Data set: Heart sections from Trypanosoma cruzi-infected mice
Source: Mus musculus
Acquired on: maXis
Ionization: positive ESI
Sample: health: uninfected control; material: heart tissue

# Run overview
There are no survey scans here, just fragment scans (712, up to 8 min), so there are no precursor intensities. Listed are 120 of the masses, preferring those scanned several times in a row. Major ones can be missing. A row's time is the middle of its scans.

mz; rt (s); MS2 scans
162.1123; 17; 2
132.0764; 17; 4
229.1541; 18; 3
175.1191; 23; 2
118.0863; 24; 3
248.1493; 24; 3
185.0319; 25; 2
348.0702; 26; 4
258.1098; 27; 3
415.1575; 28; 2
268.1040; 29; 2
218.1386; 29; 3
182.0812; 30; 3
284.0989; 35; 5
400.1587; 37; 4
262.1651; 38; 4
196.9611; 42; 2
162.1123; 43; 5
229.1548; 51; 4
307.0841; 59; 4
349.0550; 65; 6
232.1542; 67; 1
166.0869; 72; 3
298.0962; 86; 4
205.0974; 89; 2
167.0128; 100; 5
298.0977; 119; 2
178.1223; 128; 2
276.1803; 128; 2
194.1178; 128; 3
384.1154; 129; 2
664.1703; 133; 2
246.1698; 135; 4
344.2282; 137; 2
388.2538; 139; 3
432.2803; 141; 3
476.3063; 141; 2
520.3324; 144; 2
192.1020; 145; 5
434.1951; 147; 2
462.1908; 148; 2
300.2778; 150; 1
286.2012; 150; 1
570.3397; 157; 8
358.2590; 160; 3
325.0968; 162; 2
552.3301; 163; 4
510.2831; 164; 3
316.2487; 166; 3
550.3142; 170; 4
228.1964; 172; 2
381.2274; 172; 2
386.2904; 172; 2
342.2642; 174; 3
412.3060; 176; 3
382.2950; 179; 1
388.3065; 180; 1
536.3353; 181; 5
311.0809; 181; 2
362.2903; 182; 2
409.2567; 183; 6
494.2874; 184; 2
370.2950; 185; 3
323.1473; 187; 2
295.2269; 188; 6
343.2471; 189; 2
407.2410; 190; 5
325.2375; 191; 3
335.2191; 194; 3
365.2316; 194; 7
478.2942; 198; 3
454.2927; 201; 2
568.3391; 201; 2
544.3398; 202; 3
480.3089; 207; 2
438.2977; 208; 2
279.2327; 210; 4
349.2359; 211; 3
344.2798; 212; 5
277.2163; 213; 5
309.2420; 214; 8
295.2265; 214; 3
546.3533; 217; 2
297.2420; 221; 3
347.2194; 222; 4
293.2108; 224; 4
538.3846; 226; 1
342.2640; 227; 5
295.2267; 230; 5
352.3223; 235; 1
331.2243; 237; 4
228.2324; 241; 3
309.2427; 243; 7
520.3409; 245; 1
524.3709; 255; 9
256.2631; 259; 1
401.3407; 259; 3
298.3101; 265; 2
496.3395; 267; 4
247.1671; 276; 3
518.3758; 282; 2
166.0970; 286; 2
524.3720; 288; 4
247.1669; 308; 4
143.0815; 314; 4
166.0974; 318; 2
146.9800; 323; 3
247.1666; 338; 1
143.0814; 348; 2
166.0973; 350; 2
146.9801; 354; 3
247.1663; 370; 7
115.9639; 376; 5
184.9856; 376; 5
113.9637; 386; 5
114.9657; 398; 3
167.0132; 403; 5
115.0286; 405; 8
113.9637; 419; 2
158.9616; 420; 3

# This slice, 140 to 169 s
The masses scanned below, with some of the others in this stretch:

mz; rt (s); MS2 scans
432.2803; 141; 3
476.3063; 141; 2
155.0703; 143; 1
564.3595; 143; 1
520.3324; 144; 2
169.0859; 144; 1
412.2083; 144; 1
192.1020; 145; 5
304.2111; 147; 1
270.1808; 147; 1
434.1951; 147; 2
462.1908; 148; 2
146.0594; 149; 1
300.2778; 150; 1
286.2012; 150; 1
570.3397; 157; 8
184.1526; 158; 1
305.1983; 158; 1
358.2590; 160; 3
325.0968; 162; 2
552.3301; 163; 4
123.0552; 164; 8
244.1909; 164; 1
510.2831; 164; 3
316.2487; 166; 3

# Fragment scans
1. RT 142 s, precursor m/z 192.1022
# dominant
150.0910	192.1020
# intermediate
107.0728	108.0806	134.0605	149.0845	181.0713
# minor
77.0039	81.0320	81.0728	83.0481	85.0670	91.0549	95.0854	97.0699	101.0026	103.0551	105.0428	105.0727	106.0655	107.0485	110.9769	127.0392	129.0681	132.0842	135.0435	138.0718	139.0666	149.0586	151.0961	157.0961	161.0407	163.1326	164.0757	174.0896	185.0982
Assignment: Ion formula C11H14NO2+; adduct and structure open.
Peak assignments: 91.0549 C7H7+; 106.0655 C7H8N+ (loss of C4H6O2); 107.0485 C7H7O+ (loss of C4H7NO); 107.0728 C7H9N+•; 108.0806 C7H10N+ (loss of C4H4O2); 134.0605 C8H8NO+ (loss of C3H6O); 149.0586 C9H9O2+ (loss of C2H5N); 150.0910 C9H12NO+ (loss of C2H2O); 192.1020 C11H14NO2+ (precursor)

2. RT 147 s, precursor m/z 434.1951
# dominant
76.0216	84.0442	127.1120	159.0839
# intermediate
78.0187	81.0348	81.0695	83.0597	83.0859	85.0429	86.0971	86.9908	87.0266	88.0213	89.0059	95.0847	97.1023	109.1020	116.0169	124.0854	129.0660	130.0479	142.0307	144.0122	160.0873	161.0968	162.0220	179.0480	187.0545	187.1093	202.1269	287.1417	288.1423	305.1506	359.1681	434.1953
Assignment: Likely formula C18H31N3O7S ([M+H]+, ion C18H32N3O7S+).
Peak assignments: 76.0216 C2H6NS+; 78.0187 CH4NO3+; 81.0695 C6H9+; 83.0597 C4H7N2+; 83.0859 C6H11+; 84.0442 C4H6NO+; 86.0971 C5H12N+; 87.0266 C4H7S+; 88.0213 C3H6NS+; 89.0059 C3H5OS+; 95.0847 C7H11+; 116.0169 C4H6NOS+; 127.1120 C8H15O+; 129.0660 C5H9N2O2+; 159.0839 C8H15OS+; 161.0968 C11H13O+; 162.0220 C5H8NO3S+; 202.1269 C10H20NOS+; 287.1417 C13H23N2O3S+; 434.1953 C18H32N3O7S+ (precursor)
Candidates for C18H31N3O7S [M+H]+, with the chance of each: CCCCCC(=O)CCSCC(NC(=O)CCC(N)C(=O)O)C(=O)NCC(=O)O (in silico): 15%; CCCCCC(CC=O)SCC(NC(=O)CCC(N)C(=O)O)C(=O)NCC(=O)O: 11%; none of these: 74%

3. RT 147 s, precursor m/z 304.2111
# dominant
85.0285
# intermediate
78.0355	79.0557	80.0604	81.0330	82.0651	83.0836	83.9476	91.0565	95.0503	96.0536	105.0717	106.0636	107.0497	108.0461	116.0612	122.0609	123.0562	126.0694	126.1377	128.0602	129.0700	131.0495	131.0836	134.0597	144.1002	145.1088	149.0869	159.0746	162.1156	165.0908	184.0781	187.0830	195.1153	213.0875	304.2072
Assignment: [M+H]+ of CAR 8:0;O, C15H29NO5 (rule-based lipid annotation). Only the carbons, unsaturation and extra oxygens of the chain are known.
Peak assignments: 81.0330 C5H5O+; 82.0651 C5H8N+; 85.0285 C4H5O2+; 107.0497 C7H7O+; 129.0700 C10H9+; 131.0495 C9H7O+; 134.0597 C8H8NO+; 165.0908 C10H13O2+

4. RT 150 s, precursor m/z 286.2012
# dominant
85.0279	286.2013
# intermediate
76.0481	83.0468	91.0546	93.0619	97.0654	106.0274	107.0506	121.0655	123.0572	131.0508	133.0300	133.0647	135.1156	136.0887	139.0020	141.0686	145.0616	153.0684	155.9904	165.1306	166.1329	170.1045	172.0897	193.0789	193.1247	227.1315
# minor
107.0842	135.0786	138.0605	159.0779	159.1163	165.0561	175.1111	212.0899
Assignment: Ion formula C15H28NO4+; adduct and structure open.
Peak assignments: 85.0279 C4H5O2+; 91.0546 C7H7+; 97.0654 C6H9O+; 121.0655 C8H9O+; 133.0647 C9H9O+; 159.1163 C12H15+; 175.1111 C12H15O+; 286.2013 C15H28NO4+ (precursor)

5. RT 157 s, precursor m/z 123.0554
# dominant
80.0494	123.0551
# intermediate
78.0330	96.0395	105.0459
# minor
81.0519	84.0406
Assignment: Likely Nicotinamide, NC(=O)c1cccnc1 (C6H6N2O, [M+H]+). Likely class: Pyridines and derivatives.
Peak assignments: 78.0330 C5H4N+ (loss of CH3NO); 80.0494 C5H6N+ (loss of HNCO); 123.0551 C6H7N2O+ (precursor)
Candidates for C6H6N2O [M+H]+, with the chance of each: Nicotinamide, NC(=O)c1cccnc1: 87%; none of these: 13%

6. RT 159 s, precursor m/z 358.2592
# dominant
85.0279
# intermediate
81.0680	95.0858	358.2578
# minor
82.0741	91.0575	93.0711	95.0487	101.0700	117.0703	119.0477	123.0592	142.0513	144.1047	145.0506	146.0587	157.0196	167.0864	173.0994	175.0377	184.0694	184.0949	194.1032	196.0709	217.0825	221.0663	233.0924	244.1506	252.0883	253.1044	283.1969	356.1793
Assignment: Best ion formula, uncertain: C19H36NO5+. A better scan would help confirm this.
Peak assignments: 85.0279 C4H5O2+; 95.0858 C7H11+; 358.2578 C19H36NO5+ (precursor)

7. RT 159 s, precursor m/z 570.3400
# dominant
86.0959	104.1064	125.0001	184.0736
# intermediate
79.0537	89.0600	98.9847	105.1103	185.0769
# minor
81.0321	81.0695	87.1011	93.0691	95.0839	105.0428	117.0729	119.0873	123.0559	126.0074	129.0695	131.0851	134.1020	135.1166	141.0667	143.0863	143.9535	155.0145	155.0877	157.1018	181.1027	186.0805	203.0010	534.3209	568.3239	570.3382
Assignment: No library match. Formula: undetermined. Low-mass fragments fit 104.1064 C5H14NO+, 89.0600 C4H9O2+, 86.0959 C5H12N+, 79.0537 C6H7+.

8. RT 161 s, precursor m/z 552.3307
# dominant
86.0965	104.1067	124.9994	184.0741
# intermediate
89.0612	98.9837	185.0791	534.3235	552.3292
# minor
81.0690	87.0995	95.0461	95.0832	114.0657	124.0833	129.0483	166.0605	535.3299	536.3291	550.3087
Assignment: A weak lead: PC 18:1;O, C26H50NO9P, [M+H]+.
Peak assignments: 86.0965 C5H12N+; 98.9837 H4O4P+; 104.1067 C5H14NO+; 124.9994 C2H6O4P+; 184.0741 C5H15NO4P+; 552.3292 C26H51NO9P+ (precursor)

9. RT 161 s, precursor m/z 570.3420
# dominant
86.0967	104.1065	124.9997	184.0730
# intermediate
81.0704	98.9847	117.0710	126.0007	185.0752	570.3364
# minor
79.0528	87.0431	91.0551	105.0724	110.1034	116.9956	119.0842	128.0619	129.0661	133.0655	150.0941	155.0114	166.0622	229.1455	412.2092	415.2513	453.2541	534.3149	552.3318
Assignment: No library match. Formula: undetermined. Low-mass fragments fit 104.1065 C5H14NO+, 86.0967 C5H12N+, 81.0704 C6H9+.

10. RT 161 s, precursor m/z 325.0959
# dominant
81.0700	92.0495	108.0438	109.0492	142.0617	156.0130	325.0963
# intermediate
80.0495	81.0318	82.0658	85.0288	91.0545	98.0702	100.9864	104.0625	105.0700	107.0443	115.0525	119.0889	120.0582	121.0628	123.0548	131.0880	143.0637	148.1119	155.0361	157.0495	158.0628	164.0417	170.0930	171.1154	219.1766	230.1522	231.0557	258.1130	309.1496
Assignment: Likely formula C13H16N4O4S ([M+H]+, ion C13H17N4O4S+). A better scan would help confirm this.
Peak assignments: 80.0495 C5H6N+; 81.0318 C3H3N3+•; 81.0700 C6H9+; 82.0658 C5H8N+; 85.0288 C4H5O2+; 91.0545 C7H7+; 92.0495 C6H6N+; 98.0702 C4H8N3+; 100.9864 C3HO4+; 104.0625 C8H8+•; 105.0700 C8H9+; 107.0443 C2H7N2O3+; 108.0438 C6H6NO+; 120.0582 C3H10N3S+; 121.0628 C6H7N3+•; 123.0548 C6H7N2O+; 142.0617 C5H8N3O2+; 148.1119 C10H14N+; 157.0495 C7H9O4+; 158.0628 C7H12NOS+; 170.0930 C7H12N3O2+; 231.0557 C9H13NO4S+•; 325.0963 C13H17N4O4S+ (precursor)
Candidates for C13H16N4O4S [M+H]+, with the chance of each: CCOc1ncnc(NS(=O)(=O)c2ccc(N)cc2)c1OC: 16%; CCOc1cc(NS(=O)(=O)c2ccc(N)cc2)nc(OC)n1 (in silico): 7%; CCOc1nc(NS(=O)(=O)c2ccc(N)cc2)cc(OC)n1 (in silico): 3%; none of these: 74%

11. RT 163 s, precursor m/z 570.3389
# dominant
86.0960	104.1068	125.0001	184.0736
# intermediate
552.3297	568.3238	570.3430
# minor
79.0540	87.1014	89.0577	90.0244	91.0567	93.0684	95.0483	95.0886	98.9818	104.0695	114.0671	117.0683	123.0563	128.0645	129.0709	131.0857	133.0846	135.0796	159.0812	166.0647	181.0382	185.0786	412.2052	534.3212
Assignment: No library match. Ranked ion formulas (unconfirmed): C31H49NNaO7+, score 0.30. Low-mass fragments fit 104.1068 C5H14NO+, 86.0960 C5H12N+.

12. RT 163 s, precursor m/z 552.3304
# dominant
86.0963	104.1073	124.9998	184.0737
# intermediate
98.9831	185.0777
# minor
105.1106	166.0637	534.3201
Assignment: A weak lead: PC 18:1;O, C26H50NO9P, [M+H]+.
Peak assignments: 86.0963 C5H12N+; 98.9831 H4O4P+; 104.1073 C5H14NO+; 124.9998 C2H6O4P+; 184.0737 C5H15NO4P+

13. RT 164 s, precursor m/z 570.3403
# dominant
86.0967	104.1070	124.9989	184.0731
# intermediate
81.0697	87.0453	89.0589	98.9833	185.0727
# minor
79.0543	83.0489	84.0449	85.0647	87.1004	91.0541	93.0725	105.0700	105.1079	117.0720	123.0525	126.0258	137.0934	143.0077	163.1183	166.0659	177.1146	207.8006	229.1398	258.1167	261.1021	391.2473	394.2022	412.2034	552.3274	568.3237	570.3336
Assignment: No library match. Formula: undetermined. Low-mass fragments fit 104.1070 C5H14NO+, 89.0589 C4H9O2+, 86.0967 C5H12N+, 81.0697 C6H9+.

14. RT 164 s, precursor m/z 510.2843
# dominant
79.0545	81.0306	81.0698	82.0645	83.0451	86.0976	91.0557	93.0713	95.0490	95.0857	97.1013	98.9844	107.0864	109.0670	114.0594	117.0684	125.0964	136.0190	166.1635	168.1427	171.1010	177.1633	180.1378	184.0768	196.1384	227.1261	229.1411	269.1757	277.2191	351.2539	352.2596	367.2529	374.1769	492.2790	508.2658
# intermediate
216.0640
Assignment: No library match. Formula: undetermined. Low-mass fragments fit 125.0964 C8H13O+, 97.1013 C7H13+, 95.0857 C7H11+, 82.0645 C5H8N+, 81.0698 C6H9+, 79.0545 C6H7+.

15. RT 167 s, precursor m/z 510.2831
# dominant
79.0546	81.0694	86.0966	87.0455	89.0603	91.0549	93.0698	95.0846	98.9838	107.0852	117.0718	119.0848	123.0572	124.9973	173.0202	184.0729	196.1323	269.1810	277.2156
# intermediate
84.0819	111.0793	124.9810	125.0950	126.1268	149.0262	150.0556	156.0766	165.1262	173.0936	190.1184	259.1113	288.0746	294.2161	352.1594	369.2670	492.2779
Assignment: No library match. Formula: undetermined. Low-mass fragments fit 126.1268 C8H16N+, 119.0848 C9H11+, 107.0852 C8H11+, 95.0846 C7H11+, 93.0698 C7H9+, 91.0549 C7H7+, 89.0603 C4H9O2+, 86.0966 C5H12N+, 81.0694 C6H9+, 79.0546 C6H7+.

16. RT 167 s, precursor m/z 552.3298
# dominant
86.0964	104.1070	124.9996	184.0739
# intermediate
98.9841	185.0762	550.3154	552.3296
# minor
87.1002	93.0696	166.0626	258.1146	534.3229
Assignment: A weak lead: PC 18:1;O, C26H50NO9P, [M+H]+.
Peak assignments: 86.0964 C5H12N+; 98.9841 H4O4P+; 104.1070 C5H14NO+; 124.9996 C2H6O4P+; 184.0739 C5H15NO4P+; 552.3296 C26H51NO9P+ (precursor)

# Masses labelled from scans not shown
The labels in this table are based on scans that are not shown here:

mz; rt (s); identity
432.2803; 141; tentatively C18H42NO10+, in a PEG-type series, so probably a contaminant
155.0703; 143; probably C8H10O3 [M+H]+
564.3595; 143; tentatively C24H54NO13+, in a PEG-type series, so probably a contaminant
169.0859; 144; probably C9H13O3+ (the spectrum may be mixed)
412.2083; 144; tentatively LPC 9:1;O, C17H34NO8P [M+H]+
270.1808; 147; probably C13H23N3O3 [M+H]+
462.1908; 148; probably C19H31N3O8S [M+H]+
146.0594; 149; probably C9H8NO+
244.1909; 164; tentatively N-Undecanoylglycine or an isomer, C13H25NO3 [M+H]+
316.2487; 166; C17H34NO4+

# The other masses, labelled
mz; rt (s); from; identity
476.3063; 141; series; probably a PEG-type polymer or detergent, in a series 44.026 Da apart in neutral mass
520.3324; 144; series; probably a PEG-type polymer or detergent, in a series 44.026 Da apart in neutral mass
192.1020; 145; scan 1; C11H14NO2+
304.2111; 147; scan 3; CAR 8:0;O, C15H29NO5 [M+H]+
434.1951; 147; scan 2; probably C18H31N3O7S [M+H]+
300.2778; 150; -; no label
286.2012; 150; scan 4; C15H28NO4+
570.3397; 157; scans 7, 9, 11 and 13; no label
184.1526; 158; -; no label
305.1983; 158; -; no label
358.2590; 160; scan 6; tentatively C19H36NO5+
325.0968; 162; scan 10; probably C13H16N4O4S [M+H]+
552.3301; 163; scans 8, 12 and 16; tentatively PC 18:1;O, C26H50NO9P [M+H]+
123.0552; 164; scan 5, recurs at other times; likely Nicotinamide, C6H6N2O [M+H]+ (perhaps background, or a peak's tail)
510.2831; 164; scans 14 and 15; no label